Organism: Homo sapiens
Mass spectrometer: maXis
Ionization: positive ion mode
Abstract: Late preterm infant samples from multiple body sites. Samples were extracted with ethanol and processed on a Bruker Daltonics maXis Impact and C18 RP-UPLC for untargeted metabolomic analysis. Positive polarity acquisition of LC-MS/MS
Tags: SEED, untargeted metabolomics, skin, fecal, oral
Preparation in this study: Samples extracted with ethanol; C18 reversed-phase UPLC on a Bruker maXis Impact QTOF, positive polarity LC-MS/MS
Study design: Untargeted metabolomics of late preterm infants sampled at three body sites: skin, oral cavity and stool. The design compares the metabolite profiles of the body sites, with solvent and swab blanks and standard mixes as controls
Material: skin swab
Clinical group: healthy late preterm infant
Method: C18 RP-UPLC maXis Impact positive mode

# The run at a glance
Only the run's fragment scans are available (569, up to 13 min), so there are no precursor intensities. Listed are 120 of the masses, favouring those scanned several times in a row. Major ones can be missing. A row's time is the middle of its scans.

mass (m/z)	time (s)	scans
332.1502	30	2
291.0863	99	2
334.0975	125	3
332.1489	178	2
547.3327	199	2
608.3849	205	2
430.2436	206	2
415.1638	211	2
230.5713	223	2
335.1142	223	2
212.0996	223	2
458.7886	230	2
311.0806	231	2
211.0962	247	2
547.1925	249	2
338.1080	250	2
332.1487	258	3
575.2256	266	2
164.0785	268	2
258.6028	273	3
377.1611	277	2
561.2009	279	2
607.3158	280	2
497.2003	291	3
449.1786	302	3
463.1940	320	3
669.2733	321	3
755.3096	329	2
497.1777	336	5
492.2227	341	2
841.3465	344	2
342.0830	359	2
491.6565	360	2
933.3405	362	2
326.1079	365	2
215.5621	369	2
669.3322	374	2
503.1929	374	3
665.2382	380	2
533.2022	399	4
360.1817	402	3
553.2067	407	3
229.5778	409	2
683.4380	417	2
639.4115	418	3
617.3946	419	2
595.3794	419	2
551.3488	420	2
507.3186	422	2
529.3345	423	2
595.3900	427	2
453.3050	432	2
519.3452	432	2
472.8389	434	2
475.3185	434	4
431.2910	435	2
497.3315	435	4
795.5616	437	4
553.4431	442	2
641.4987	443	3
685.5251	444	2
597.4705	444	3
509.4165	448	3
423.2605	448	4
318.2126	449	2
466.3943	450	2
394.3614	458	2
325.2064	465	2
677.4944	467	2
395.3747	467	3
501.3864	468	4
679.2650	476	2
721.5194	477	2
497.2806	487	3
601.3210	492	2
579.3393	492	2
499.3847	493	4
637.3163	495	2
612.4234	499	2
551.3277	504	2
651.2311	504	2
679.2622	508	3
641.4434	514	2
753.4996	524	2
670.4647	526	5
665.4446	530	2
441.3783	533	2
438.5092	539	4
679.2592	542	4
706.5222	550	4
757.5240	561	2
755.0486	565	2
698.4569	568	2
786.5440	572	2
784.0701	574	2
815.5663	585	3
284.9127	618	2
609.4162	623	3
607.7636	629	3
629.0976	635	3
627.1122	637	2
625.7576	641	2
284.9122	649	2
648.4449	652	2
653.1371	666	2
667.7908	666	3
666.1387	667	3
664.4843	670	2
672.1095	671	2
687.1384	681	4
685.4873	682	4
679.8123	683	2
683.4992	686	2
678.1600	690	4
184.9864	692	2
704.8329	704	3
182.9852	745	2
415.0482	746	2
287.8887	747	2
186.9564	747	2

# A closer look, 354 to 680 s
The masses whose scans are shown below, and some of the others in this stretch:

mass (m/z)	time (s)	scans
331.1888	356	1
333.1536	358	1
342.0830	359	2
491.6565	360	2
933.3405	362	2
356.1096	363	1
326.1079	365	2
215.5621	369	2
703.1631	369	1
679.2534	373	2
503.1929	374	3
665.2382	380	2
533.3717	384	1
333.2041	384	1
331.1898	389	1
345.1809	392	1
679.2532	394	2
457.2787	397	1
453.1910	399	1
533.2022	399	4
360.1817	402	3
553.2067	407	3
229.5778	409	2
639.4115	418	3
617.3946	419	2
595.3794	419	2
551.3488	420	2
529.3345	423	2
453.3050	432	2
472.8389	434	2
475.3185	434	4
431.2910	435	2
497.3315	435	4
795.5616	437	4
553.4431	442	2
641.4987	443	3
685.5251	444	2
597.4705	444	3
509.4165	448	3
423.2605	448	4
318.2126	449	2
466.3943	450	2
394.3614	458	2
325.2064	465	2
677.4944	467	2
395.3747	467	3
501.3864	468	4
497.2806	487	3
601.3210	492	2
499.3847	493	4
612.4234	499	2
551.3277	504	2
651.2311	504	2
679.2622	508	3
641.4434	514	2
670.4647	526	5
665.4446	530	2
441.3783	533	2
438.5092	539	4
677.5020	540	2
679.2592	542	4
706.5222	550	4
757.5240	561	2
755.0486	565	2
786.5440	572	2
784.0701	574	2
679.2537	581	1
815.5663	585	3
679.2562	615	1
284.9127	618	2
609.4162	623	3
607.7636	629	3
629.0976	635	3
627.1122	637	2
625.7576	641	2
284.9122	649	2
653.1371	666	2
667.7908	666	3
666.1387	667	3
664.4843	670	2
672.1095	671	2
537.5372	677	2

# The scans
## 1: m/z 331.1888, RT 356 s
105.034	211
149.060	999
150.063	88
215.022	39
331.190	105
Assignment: Tentatively 2-(2-heptoxyethoxy)ethyl benzoate, CCCCCCCOCCOCCOC(=O)c1ccccc1 (C18H28O4, [M+Na]+).
Peaks:
105.034 = C7H5O+
149.060 = C9H9O2+
331.190 = precursor
Chance of each structure for C18H28O4 [M+Na]+:
2-(2-heptoxyethoxy)ethyl benzoate, CCCCCCCOCCOCCOC(=O)c1ccccc1 0.57
other 0.43

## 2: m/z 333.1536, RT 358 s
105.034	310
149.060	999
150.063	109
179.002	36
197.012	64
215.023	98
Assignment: [M+NH4]+ of C18H18O5, probably Diethylene glycol dibenzoate, O=C(OCCOCCOC(=O)c1ccccc1)c1ccccc1. What was isolated is the M+1 isotope of that ion.

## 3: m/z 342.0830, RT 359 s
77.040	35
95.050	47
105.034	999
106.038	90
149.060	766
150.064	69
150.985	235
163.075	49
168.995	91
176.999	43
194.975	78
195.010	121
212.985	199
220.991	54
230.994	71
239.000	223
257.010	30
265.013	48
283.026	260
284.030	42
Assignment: Probably not a sample metabolite as such: calcium adduct ion, CaC17H19N2OCl+.

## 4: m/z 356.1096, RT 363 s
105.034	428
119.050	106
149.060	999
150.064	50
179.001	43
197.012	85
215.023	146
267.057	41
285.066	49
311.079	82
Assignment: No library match. Candidate ion formulas, none certain: C15H19FN3O4S+, score 0.46.

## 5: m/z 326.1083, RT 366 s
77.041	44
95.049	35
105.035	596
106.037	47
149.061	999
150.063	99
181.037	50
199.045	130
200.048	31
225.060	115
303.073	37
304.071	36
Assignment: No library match. No confident formula.

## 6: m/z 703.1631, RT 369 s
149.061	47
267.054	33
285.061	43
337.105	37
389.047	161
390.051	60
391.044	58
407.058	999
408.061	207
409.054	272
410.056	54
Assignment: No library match. Candidate ion formulas, none certain: C28H35N2O17S+, score 0.09.

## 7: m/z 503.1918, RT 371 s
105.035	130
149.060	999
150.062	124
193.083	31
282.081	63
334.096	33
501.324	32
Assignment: C26H31O10+; most likely C26H30O10 as [M+H]+. No structure assigned. A better scan would help confirm this.
Peaks:
105.035 = C7H5O+
149.060 = C9H9O2+
Chance of each structure for C26H30O10 [M+H]+:
O=C(CCC(=O)OCCOCCOC(=O)c1ccccc1)OCCOCCOC(=O)c1ccccc1 (in silico) 0.11
other 0.89

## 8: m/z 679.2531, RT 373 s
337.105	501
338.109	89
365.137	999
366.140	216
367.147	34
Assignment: C38H40NaO10+; most likely C19H20O5 as [2M+Na]+. No structure assigned. Another ion of the same compound would help confirm this.

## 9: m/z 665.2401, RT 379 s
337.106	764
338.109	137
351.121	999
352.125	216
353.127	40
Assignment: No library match. Candidate ion formulas, none certain: C27H41N2O17+, score 0.10; C30H42NaO15+, score 0.08.

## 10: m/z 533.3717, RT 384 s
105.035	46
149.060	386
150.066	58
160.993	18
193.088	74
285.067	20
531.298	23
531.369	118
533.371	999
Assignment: Ion formula probably C26H54NaO9+. Another ion of the same compound would help confirm this.
Peaks:
105.035 = C7H5O+
149.060 = C9H9O2+
193.088 = C11H13O3+

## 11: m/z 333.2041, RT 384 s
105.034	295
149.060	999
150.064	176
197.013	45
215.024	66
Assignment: Ion formula probably C20H29O4+. Possibly formed in the source.
Peaks:
105.034 = C7H5O+
149.060 = C9H9O2+

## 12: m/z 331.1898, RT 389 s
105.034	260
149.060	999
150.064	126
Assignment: Tentatively 2-(2-heptoxyethoxy)ethyl benzoate, CCCCCCCOCCOCCOC(=O)c1ccccc1 (C18H28O4, [M+Na]+).
Peaks:
105.034 = C7H5O+
149.060 = C9H9O2+
Chance of each structure for C18H28O4 [M+Na]+:
2-(2-heptoxyethoxy)ethyl benzoate, CCCCCCCOCCOCCOC(=O)c1ccccc1 0.58
other 0.42

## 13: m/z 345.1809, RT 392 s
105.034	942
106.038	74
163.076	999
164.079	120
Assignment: Tentatively butyl 3-dibutoxyphosphorylpropanoate, CCCCOC(=O)CCP(=O)(OCCCC)OCCCC (C15H31O5P, [M+Na]+). Class: Organic phosphonic acids and derivatives. Another ion of the same compound would help confirm this.
Peaks:
105.034 = C7H5O+
163.076 = C10H11O2+

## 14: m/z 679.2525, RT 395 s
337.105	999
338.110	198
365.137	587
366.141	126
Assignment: Ion formula probably C38H40NaO10+. Another ion of the same compound would help confirm this.

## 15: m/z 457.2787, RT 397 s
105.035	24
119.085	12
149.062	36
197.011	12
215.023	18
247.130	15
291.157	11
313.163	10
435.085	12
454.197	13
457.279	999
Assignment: Ion formula probably C22H42NaO8+. A better scan would help confirm this.

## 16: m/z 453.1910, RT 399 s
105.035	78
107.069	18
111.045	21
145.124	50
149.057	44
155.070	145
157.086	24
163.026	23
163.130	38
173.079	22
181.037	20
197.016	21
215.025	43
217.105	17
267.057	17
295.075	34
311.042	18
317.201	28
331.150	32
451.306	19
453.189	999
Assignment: Ion formula probably C24H30NaO7+. A better scan would help confirm this.
Peaks:
105.035 = C7H5O+
107.069 = C4H11O3+
111.045 = C6H7O2+
145.124 = C8H17O2+
149.057 = C7H10NaO2+
155.070 = C8H11O3+
157.086 = C8H13O3+
163.026 = C5H7O6+
181.037 = C5H9O7+
331.150 = C17H24NaO5+
453.189 = precursor
Chance of each structure for C24H30O7 [M+Na]+:
CC(COCCOCCOCC(C)OC(=O)c1ccccc1)OC(=O)c1ccccc1 0.16
other 0.84

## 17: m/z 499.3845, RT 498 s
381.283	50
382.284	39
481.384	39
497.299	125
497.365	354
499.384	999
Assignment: Ion formula probably C32H51O4+. A better scan would help confirm this.

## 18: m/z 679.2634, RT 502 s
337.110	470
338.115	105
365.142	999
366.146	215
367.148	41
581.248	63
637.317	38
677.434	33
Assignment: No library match. Candidate ion formulas, none certain: C33H43O15+, score 0.27.

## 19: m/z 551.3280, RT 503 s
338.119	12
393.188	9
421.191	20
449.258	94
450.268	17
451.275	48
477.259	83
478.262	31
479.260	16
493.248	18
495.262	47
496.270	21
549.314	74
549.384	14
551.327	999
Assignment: Ion formula probably C33H44FN2O4+. A better scan would help confirm this.
Peaks:
338.119 = C20H17FNO3+
393.188 = C25H26FO3+
421.191 = C25H26FN2O3+
450.268 = C28H36NO4+
477.259 = C29H34FN2O3+ (loss of C4H10O)
479.260 = C30H36FO4+ (loss of C3H8N2)
493.248 = C29H34FN2O4+ (loss of C4H10)
495.262 = C29H36FN2O4+ (loss of C4H8)
551.327 = precursor
Chance of each structure for C33H43FN2O4 [M+H]+:
Cc1nc2c(cc(C3CCC(C)(C)CC3)n2C)c(-c2cc(F)c3c(c2C)CCCO3)c1C(OC(C)(C)C)C(=O)O 0.27
other 0.73

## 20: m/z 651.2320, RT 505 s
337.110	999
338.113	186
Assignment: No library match. Candidate ion formulas, none certain: C31H39O15+, score 0.16.

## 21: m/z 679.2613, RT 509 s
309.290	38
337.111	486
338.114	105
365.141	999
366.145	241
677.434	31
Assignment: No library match. Candidate ion formulas, none certain: C33H43O15+, score 0.42.

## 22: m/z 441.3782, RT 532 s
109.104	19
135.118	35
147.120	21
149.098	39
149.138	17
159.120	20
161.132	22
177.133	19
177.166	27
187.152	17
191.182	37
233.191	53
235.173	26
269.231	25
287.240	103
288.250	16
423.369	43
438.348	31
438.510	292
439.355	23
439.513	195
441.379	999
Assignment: Ion formula probably C30H49O2+. A better scan would help confirm this.

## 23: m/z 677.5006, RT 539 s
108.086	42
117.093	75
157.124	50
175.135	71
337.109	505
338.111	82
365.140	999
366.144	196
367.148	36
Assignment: Ion formula probably C37H70N2NaO7+. A better scan would help confirm this.

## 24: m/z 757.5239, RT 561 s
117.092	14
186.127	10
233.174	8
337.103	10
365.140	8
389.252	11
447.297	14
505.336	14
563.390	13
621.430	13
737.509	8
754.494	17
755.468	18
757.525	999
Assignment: Ion formula probably C42H75N2NaO6P+. Another ion of the same compound would help confirm this.
Peaks:
117.092 = C6H13O2+
757.525 = precursor

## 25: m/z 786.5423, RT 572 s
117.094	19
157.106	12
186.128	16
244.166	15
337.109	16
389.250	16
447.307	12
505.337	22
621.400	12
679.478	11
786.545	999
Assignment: Ion formula probably C44H78NNaO7P+. Another ion of the same compound would help confirm this.

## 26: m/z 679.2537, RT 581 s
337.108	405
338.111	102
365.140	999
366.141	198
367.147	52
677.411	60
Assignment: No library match. Candidate ion formulas, none certain: C40H39O10+, score 0.12.

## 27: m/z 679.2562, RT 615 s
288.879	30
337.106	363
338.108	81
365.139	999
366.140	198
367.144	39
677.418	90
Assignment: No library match. Candidate ion formulas, none certain: C33H43O15+, score 0.26; C31H44NaO15+, score 0.14; C40H39O10+, score 0.11.

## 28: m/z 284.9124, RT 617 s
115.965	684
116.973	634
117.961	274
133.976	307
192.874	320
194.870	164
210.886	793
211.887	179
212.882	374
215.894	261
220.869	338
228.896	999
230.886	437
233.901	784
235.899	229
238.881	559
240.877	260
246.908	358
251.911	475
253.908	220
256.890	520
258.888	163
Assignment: Reads as inorganic or metal-containing ion.

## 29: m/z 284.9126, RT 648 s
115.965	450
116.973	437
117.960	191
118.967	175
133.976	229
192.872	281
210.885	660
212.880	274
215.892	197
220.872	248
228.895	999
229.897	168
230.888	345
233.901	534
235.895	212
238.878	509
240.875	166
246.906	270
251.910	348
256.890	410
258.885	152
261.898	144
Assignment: Reads as inorganic or metal-containing ion.

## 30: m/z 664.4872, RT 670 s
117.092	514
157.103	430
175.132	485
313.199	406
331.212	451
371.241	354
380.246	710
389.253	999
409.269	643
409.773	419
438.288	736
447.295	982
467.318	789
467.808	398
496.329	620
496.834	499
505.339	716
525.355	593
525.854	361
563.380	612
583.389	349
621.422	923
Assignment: Ion formula probably C35H71NO8P+. Another ion of the same compound would help confirm this.

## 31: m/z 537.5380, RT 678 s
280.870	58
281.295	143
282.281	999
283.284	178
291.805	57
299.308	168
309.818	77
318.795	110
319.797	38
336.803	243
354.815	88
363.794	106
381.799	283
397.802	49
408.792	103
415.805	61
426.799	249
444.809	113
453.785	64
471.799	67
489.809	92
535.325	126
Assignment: Tentatively N-[2-(hexadecanoylamino)ethyl]hexadecanamide, CCCCCCCCCCCCCCCC(=O)NCCNC(=O)CCCCCCCCCCCCCCC or a related isomer (C34H68N2O2, [M+H]+).

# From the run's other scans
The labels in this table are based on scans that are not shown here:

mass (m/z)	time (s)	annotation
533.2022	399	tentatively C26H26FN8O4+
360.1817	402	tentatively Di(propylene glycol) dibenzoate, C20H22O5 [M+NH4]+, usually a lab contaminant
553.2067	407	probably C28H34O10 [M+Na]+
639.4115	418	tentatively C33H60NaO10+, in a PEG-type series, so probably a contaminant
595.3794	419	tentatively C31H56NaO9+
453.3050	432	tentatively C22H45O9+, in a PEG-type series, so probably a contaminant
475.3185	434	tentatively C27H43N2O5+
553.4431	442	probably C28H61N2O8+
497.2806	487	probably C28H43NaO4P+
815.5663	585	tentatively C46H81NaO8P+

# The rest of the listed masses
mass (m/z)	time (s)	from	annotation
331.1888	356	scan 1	tentatively 2-(2-heptoxyethoxy)ethyl benzoate, C18H28O4 [M+Na]+, usually a lab contaminant
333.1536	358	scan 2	perhaps an isotope peak of C18H22NO5+
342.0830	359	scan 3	probably a calcium adduct ion
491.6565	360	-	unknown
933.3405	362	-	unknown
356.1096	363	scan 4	unknown
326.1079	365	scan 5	unknown
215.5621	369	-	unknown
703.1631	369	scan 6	unknown
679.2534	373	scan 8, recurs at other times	probably C19H20O5 [2M+Na]+ (perhaps background, or a peak's tail)
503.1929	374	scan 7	probably C26H30O10 [M+H]+
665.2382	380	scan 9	unknown
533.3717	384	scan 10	tentatively C26H54NaO9+
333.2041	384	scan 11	tentatively C20H29O4+
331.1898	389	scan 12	tentatively 2-(2-heptoxyethoxy)ethyl benzoate, C18H28O4 [M+Na]+, usually a lab contaminant
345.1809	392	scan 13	tentatively butyl 3-dibutoxyphosphorylpropanoate, C15H31O5P [M+Na]+, usually a lab contaminant
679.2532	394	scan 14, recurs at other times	tentatively C38H40NaO10+ (perhaps background, or a peak's tail)
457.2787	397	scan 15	tentatively C22H42NaO8+
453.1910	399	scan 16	tentatively C24H30NaO7+
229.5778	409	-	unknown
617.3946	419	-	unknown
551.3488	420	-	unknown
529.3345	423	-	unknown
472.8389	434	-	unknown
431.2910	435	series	probably a PEG-type polymer or detergent, in a series with steps of C2H4O
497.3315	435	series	probably a PEG-type polymer or detergent, in a series with steps of C2H4O
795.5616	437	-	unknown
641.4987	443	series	probably a PEG-type polymer or detergent, in a series with steps of C2H4O
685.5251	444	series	probably a PEG-type polymer or detergent, in a series with steps of C2H4O
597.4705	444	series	probably a PEG-type polymer or detergent, in a series with steps of C2H4O
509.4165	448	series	probably a PEG-type polymer or detergent, in a series with steps of C2H4O
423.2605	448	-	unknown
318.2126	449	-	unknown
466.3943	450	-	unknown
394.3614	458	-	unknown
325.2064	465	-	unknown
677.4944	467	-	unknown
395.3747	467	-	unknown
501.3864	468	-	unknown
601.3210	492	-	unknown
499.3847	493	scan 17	tentatively C32H51O4+
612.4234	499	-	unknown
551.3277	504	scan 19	tentatively C33H44FN2O4+
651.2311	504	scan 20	unknown
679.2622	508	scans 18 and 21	unknown
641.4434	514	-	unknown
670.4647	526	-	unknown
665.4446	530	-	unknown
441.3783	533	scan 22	tentatively C30H49O2+
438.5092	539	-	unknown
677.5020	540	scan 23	tentatively C37H70N2NaO7+
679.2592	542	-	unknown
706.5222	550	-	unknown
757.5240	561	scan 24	tentatively C42H75N2NaO6P+
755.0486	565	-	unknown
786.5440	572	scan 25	tentatively C44H78NNaO7P+
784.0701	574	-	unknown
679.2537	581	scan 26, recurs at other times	unknown (perhaps background, or a peak's tail)
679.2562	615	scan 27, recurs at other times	unknown (perhaps background, or a peak's tail)
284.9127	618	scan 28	probably an inorganic or metal-containing ion
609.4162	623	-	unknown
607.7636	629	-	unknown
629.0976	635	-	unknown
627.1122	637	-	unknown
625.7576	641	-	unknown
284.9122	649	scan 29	probably an inorganic or metal-containing ion
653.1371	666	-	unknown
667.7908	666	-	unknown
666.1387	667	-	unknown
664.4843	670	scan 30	tentatively C35H71NO8P+
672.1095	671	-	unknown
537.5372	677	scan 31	tentatively N-[2-(hexadecanoylamino)ethyl]hexadecanamide or an isomer, C34H68N2O2 [M+H]+, usually a lab contaminant